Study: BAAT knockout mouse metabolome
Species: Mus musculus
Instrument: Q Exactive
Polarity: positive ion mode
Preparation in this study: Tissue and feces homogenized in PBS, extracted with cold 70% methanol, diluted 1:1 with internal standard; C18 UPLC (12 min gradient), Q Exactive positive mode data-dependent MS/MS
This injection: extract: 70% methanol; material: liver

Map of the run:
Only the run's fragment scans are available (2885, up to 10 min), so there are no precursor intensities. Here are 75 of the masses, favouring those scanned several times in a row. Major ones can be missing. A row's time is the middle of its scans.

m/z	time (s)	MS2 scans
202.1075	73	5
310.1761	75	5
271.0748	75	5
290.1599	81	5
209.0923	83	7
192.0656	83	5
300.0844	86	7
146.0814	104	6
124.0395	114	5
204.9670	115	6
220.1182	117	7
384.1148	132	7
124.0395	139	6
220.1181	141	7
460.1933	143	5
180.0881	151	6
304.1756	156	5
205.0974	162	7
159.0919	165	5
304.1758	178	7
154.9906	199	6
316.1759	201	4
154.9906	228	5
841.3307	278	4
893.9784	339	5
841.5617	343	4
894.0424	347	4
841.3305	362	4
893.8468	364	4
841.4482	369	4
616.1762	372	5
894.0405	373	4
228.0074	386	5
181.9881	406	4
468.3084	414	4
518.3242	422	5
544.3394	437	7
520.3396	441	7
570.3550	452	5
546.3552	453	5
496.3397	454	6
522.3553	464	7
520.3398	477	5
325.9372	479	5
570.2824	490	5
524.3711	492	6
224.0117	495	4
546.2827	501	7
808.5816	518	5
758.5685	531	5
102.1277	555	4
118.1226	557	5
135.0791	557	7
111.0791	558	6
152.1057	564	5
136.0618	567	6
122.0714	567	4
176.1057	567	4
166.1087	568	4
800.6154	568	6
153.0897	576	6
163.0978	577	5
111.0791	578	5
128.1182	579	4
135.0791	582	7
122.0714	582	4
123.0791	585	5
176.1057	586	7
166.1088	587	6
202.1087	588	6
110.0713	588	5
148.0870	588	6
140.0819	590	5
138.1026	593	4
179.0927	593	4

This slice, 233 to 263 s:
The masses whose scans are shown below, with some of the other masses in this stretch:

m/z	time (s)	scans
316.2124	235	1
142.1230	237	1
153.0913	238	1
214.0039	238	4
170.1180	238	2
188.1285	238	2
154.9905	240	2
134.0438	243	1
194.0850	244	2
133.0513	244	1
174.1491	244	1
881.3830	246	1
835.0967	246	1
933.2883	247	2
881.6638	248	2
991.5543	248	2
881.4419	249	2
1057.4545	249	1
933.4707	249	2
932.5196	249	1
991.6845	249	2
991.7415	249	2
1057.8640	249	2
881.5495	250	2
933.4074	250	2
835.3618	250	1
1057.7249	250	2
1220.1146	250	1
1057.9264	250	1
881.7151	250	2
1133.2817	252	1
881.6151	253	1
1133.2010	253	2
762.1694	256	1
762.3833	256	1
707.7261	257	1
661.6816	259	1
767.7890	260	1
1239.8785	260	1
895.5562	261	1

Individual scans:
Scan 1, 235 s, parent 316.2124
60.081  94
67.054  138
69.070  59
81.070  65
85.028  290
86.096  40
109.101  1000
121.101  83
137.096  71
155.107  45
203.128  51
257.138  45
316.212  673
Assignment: Composition C16H30NO5+; not identified further. Class: Fatty Acyls.
Peak assignments:
60.081: C3H10N+
67.054: C5H7+
69.070: C5H9+
81.070: C6H9+
85.028: C4H5O2+
86.096: C5H12N+
109.101: C8H13+
121.101: C9H13+ (loss of C7H17NO5)
137.096: C9H13O+ (loss of C7H17NO4)
155.107: C9H15O2+ (loss of C7H15NO3)
203.128: C10H19O4+ (loss of C6H11NO)
257.138: C13H21O5+ (loss of C3H9N)
316.212: C16H30NO5+ (precursor)

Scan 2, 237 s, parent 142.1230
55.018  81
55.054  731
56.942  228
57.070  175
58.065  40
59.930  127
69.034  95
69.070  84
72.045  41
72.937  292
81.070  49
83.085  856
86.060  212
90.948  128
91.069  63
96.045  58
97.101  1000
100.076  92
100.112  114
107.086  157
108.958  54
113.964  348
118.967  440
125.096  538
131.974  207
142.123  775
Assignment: Composition C8H16NO+; not identified further. May be an in-source fragment.
Peak assignments:
55.018: C3H3O+ (loss of C5H13N)
55.054: C4H7+ (loss of C4H9NO)
57.070: C4H9+ (loss of C4H7NO)
58.065: C3H8N+ (loss of C5H8O)
69.034: C4H5O+ (loss of C4H11N)
69.070: C5H9+ (loss of C3H7NO)
72.045: C3H6NO+ (loss of C5H10)
81.070: C6H9+ (loss of C2H7NO)
83.085: C6H11+ (loss of C2H5NO)
86.060: C4H8NO+ (loss of C4H8)
97.101: C7H13+ (loss of CH3NO)
100.076: C5H10NO+ (loss of C3H6)
100.112: C6H14N+ (loss of C2H2O)
107.086: C8H11+ (loss of H2O + NH3)
125.096: C8H13O+ (loss of NH3)
142.123: C8H16NO+ (precursor)

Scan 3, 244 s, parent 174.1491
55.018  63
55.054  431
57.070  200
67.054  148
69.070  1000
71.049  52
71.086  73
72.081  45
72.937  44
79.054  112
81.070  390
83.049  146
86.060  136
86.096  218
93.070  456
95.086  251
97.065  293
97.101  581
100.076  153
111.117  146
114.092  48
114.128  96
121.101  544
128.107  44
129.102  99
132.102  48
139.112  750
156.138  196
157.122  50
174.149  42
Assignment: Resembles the [M+H]+ spectrum of Allyl hexanoate (C=CCOC(=O)CCCCC, m/z 157.1223); the precursor differs by +H3N. Ion formula C9H20NO2+. Probably ammonia added, most simply the ammonium adduct of the same compound; the site is not known. Treat the relationship as a lead only.
Peak assignments:
55.018: C3H3O+
55.054: C4H7+ (loss of C5H13NO2)
57.070: C4H9+ (loss of C5H11NO2)
67.054: C5H7+
69.070: C5H9+ (loss of C4H11NO2)
71.049: C4H7O+ (loss of C5H13NO)
71.086: C5H11+ (loss of C4H9NO2)
72.081: C4H10N+ (loss of C5H10O2)
79.054: C6H7+
81.070: C6H9+
83.049: C5H7O+
86.060: C4H8NO+ (loss of C5H12O)
86.096: C5H12N+ (loss of C4H8O2)
93.070: C7H9+
95.086: C7H11+
97.065: C6H9O+
97.101: C7H13+ (loss of C2H7NO2)
100.076: C5H10NO+ (loss of C4H10O)
111.117: C8H15+ (loss of CH5NO2)
114.092: C6H12NO+ (loss of C3H8O)
114.128: C7H16N+ (loss of C2H4O2)
121.101: C9H13+ (loss of 2 H2O + NH3)
128.107: C7H14NO+ (loss of C2H6O)
132.102: C6H14NO2+ (loss of C3H6)
139.112: C9H15O+ (loss of H2O + NH3)
156.138: C9H18NO+ (loss of H2O)
157.122: C9H17O2+ (loss of NH3)
174.149: C9H20NO2+ (precursor)

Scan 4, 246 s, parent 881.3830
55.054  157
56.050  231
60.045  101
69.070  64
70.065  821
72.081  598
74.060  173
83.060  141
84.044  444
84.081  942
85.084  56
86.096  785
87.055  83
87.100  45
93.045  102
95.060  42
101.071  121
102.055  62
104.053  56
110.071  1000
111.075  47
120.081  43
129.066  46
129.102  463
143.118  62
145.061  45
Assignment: Small ions: 143.118 C7H15N2O+, 110.071 C5H8N3+, 102.055 C4H8NO2+, 101.071 C4H9N2O+, 93.045 C5H5N2+, 87.055 C3H7N2O+, 86.096 C5H12N+, 84.081 C5H10N+, 84.044 C4H6NO+, 83.060 C4H7N2+, 74.060 C3H8NO+, 72.081 C4H10N+, 70.065 C4H8N+, 69.070 C5H9+, 60.045 C2H6NO+, 56.050 C3H6N+, 55.054 C4H7+.

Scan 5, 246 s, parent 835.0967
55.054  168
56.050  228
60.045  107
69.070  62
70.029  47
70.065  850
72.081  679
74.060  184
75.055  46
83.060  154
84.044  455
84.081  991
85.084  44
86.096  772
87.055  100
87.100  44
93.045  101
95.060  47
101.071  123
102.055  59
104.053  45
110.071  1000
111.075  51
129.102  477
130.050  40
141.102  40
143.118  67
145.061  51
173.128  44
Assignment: Small ions: 145.061 C5H9N2O3+, 143.118 C7H15N2O+, 110.071 C5H8N3+, 102.055 C4H8NO2+, 101.071 C4H9N2O+, 93.045 C5H5N2+, 87.055 C3H7N2O+, 86.096 C5H12N+, 84.081 C5H10N+, 84.044 C4H6NO+, 83.060 C4H7N2+, 74.060 C3H8NO+, 72.081 C4H10N+, 70.065 C4H8N+, 69.070 C5H9+, 60.045 C2H6NO+, 56.050 C3H6N+, 55.054 C4H7+.

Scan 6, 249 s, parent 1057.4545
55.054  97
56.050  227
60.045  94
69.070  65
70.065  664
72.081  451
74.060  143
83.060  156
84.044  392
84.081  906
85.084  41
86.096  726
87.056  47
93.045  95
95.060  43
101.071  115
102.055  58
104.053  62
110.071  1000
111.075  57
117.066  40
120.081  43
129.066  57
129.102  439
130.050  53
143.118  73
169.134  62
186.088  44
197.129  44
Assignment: Small ions: 169.134 C9H17N2O+, 143.118 C7H15N2O+, 130.050 C5H8NO3+, 129.066 C5H9N2O2+, 110.071 C5H8N3+, 102.055 C4H8NO2+, 101.071 C4H9N2O+, 93.045 C5H5N2+, 86.096 C5H12N+, 84.081 C5H10N+, 84.044 C4H6NO+, 83.060 C4H7N2+, 74.060 C3H8NO+, 72.081 C4H10N+, 70.065 C4H8N+, 69.070 C5H9+, 60.045 C2H6NO+, 56.050 C3H6N+, 55.054 C4H7+.

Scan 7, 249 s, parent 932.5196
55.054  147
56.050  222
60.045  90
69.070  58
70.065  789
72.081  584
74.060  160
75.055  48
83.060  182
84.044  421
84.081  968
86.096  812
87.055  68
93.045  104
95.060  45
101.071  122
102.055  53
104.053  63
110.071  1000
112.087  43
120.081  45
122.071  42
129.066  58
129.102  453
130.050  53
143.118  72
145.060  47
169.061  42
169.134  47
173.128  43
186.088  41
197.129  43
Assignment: Small ions: 143.118 C7H15N2O+, 130.050 C5H8NO3+, 129.066 C5H9N2O2+, 110.071 C5H8N3+, 102.055 C4H8NO2+, 101.071 C4H9N2O+, 93.045 C5H5N2+, 87.055 C3H7N2O+, 86.096 C5H12N+, 84.081 C5H10N+, 84.044 C4H6NO+, 83.060 C4H7N2+, 74.060 C3H8NO+, 72.081 C4H10N+, 70.065 C4H8N+, 69.070 C5H9+, 60.045 C2H6NO+, 56.050 C3H6N+, 55.054 C4H7+.

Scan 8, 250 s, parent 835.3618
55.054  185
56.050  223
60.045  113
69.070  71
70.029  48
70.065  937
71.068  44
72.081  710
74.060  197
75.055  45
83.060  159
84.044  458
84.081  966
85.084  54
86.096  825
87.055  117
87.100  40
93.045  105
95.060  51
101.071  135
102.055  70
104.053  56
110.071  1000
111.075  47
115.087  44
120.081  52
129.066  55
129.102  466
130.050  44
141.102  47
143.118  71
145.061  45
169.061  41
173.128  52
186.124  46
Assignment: Small ions: 173.128 C8H17N2O2+, 143.118 C7H15N2O+, 129.066 C5H9N2O2+, 110.071 C5H8N3+, 102.055 C4H8NO2+, 101.071 C4H9N2O+, 95.060 C5H7N2+, 93.045 C5H5N2+, 87.055 C3H7N2O+, 86.096 C5H12N+, 84.081 C5H10N+, 84.044 C4H6NO+, 83.060 C4H7N2+, 74.060 C3H8NO+, 72.081 C4H10N+, 70.065 C4H8N+, 69.070 C5H9+, 60.045 C2H6NO+, 56.050 C3H6N+, 55.054 C4H7+.

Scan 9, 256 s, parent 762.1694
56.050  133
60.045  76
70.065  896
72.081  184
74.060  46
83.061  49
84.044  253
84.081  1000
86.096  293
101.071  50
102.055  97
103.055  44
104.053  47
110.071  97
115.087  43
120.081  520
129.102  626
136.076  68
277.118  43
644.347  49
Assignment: Small ions: 110.071 C5H8N3+, 102.055 C4H8NO2+, 86.096 C5H12N+, 84.081 C5H10N+, 84.044 C4H6NO+, 72.081 C4H10N+, 70.065 C4H8N+, 60.045 C2H6NO+, 56.050 C3H6N+.

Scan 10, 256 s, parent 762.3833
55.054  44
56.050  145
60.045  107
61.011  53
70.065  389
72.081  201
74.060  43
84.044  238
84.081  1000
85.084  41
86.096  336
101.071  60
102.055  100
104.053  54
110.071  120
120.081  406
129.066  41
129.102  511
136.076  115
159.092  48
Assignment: Small ions: 110.071 C5H8N3+, 102.055 C4H8NO2+, 101.071 C4H9N2O+, 86.096 C5H12N+, 84.081 C5H10N+, 84.044 C4H6NO+, 72.081 C4H10N+, 70.065 C4H8N+, 60.045 C2H6NO+, 56.050 C3H6N+.

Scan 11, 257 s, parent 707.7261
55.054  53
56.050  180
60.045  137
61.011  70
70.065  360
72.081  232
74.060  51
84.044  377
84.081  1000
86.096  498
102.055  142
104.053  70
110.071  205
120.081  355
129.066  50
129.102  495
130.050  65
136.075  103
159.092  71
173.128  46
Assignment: Small ions: 159.092 C10H11N2+, 130.050 C5H8NO3+, 110.071 C5H8N3+, 102.055 C4H8NO2+, 86.096 C5H12N+, 84.081 C5H10N+, 84.044 C4H6NO+, 74.060 C3H8NO+, 72.081 C4H10N+, 70.065 C4H8N+, 60.045 C2H6NO+, 56.050 C3H6N+, 55.054 C4H7+.

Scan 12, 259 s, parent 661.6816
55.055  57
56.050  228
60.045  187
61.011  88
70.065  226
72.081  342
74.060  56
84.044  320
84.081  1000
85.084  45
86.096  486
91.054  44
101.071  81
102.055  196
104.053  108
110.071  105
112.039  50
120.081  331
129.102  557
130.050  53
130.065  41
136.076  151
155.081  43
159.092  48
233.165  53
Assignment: Small ions: 130.050 C5H8NO3+, 110.071 C5H8N3+, 102.055 C4H8NO2+, 101.071 C4H9N2O+, 86.096 C5H12N+, 84.081 C5H10N+, 84.044 C4H6NO+, 74.060 C3H8NO+, 72.081 C4H10N+, 70.065 C4H8N+, 60.045 C2H6NO+, 56.050 C3H6N+, 55.055 C4H7+.

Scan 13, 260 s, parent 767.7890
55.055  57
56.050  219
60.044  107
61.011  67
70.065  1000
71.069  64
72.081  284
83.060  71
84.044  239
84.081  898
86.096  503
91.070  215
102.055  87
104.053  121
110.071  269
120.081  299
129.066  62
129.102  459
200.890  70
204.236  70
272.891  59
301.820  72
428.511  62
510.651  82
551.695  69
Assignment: Small ions: 129.066 C5H9N2O2+, 110.071 C5H8N3+, 102.055 C4H8NO2+, 86.096 C5H12N+, 84.081 C5H10N+, 84.044 C4H6NO+, 83.060 C4H7N2+, 72.081 C4H10N+, 70.065 C4H8N+, 60.044 C2H6NO+, 56.050 C3H6N+, 55.055 C4H7+.

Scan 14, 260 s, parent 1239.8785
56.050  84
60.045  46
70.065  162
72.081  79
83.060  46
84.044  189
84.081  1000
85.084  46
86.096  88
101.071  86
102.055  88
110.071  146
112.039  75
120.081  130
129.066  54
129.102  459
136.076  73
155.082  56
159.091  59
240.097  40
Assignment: Small ions: 159.091 C10H11N2+, 155.082 C7H11N2O2+, 129.066 C5H9N2O2+, 112.039 C5H6NO2+, 110.071 C5H8N3+, 102.055 C4H8NO2+, 101.071 C4H9N2O+, 86.096 C5H12N+, 84.081 C5H10N+, 84.044 C4H6NO+, 72.081 C4H10N+, 70.065 C4H8N+, 56.050 C3H6N+.

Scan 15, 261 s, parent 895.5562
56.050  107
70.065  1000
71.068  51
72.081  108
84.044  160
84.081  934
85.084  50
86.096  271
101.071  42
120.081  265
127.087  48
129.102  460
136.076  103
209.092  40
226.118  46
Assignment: Small ions: 86.096 C5H12N+, 84.081 C5H10N+, 84.044 C4H6NO+, 72.081 C4H10N+, 70.065 C4H8N+, 56.050 C3H6N+.

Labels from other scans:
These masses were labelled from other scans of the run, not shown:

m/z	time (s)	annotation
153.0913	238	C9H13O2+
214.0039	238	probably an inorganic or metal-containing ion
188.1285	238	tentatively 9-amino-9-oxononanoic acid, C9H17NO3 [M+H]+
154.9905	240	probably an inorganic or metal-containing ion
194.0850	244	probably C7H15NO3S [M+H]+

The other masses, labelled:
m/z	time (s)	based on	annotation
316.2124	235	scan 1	C16H30NO5+
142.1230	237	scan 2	C8H16NO+
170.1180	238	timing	probably [M+H-H2O]+ of the molecule that gives 188.1285 (tentatively 9-amino-9-oxononanoic acid)
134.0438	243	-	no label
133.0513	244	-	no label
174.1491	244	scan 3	C9H20NO2+
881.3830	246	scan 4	no label
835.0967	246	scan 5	no label
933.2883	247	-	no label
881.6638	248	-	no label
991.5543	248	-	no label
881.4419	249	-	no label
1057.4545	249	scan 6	no label
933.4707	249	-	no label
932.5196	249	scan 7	no label
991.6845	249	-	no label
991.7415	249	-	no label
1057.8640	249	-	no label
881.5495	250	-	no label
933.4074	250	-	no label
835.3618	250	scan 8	no label
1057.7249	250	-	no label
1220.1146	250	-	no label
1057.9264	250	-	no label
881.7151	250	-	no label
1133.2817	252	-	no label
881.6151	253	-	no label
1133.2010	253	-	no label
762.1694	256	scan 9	no label
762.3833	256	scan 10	no label
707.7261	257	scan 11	no label
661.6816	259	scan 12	no label
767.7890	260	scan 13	no label
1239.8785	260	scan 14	no label
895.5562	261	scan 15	no label

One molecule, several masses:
- At 238 s, 2 masses probably come from one molecule, tentatively 9-amino-9-oxononanoic acid (C9H17NO3): 188.1285 [M+H]+ and 170.1180 [M+H-H2O]+.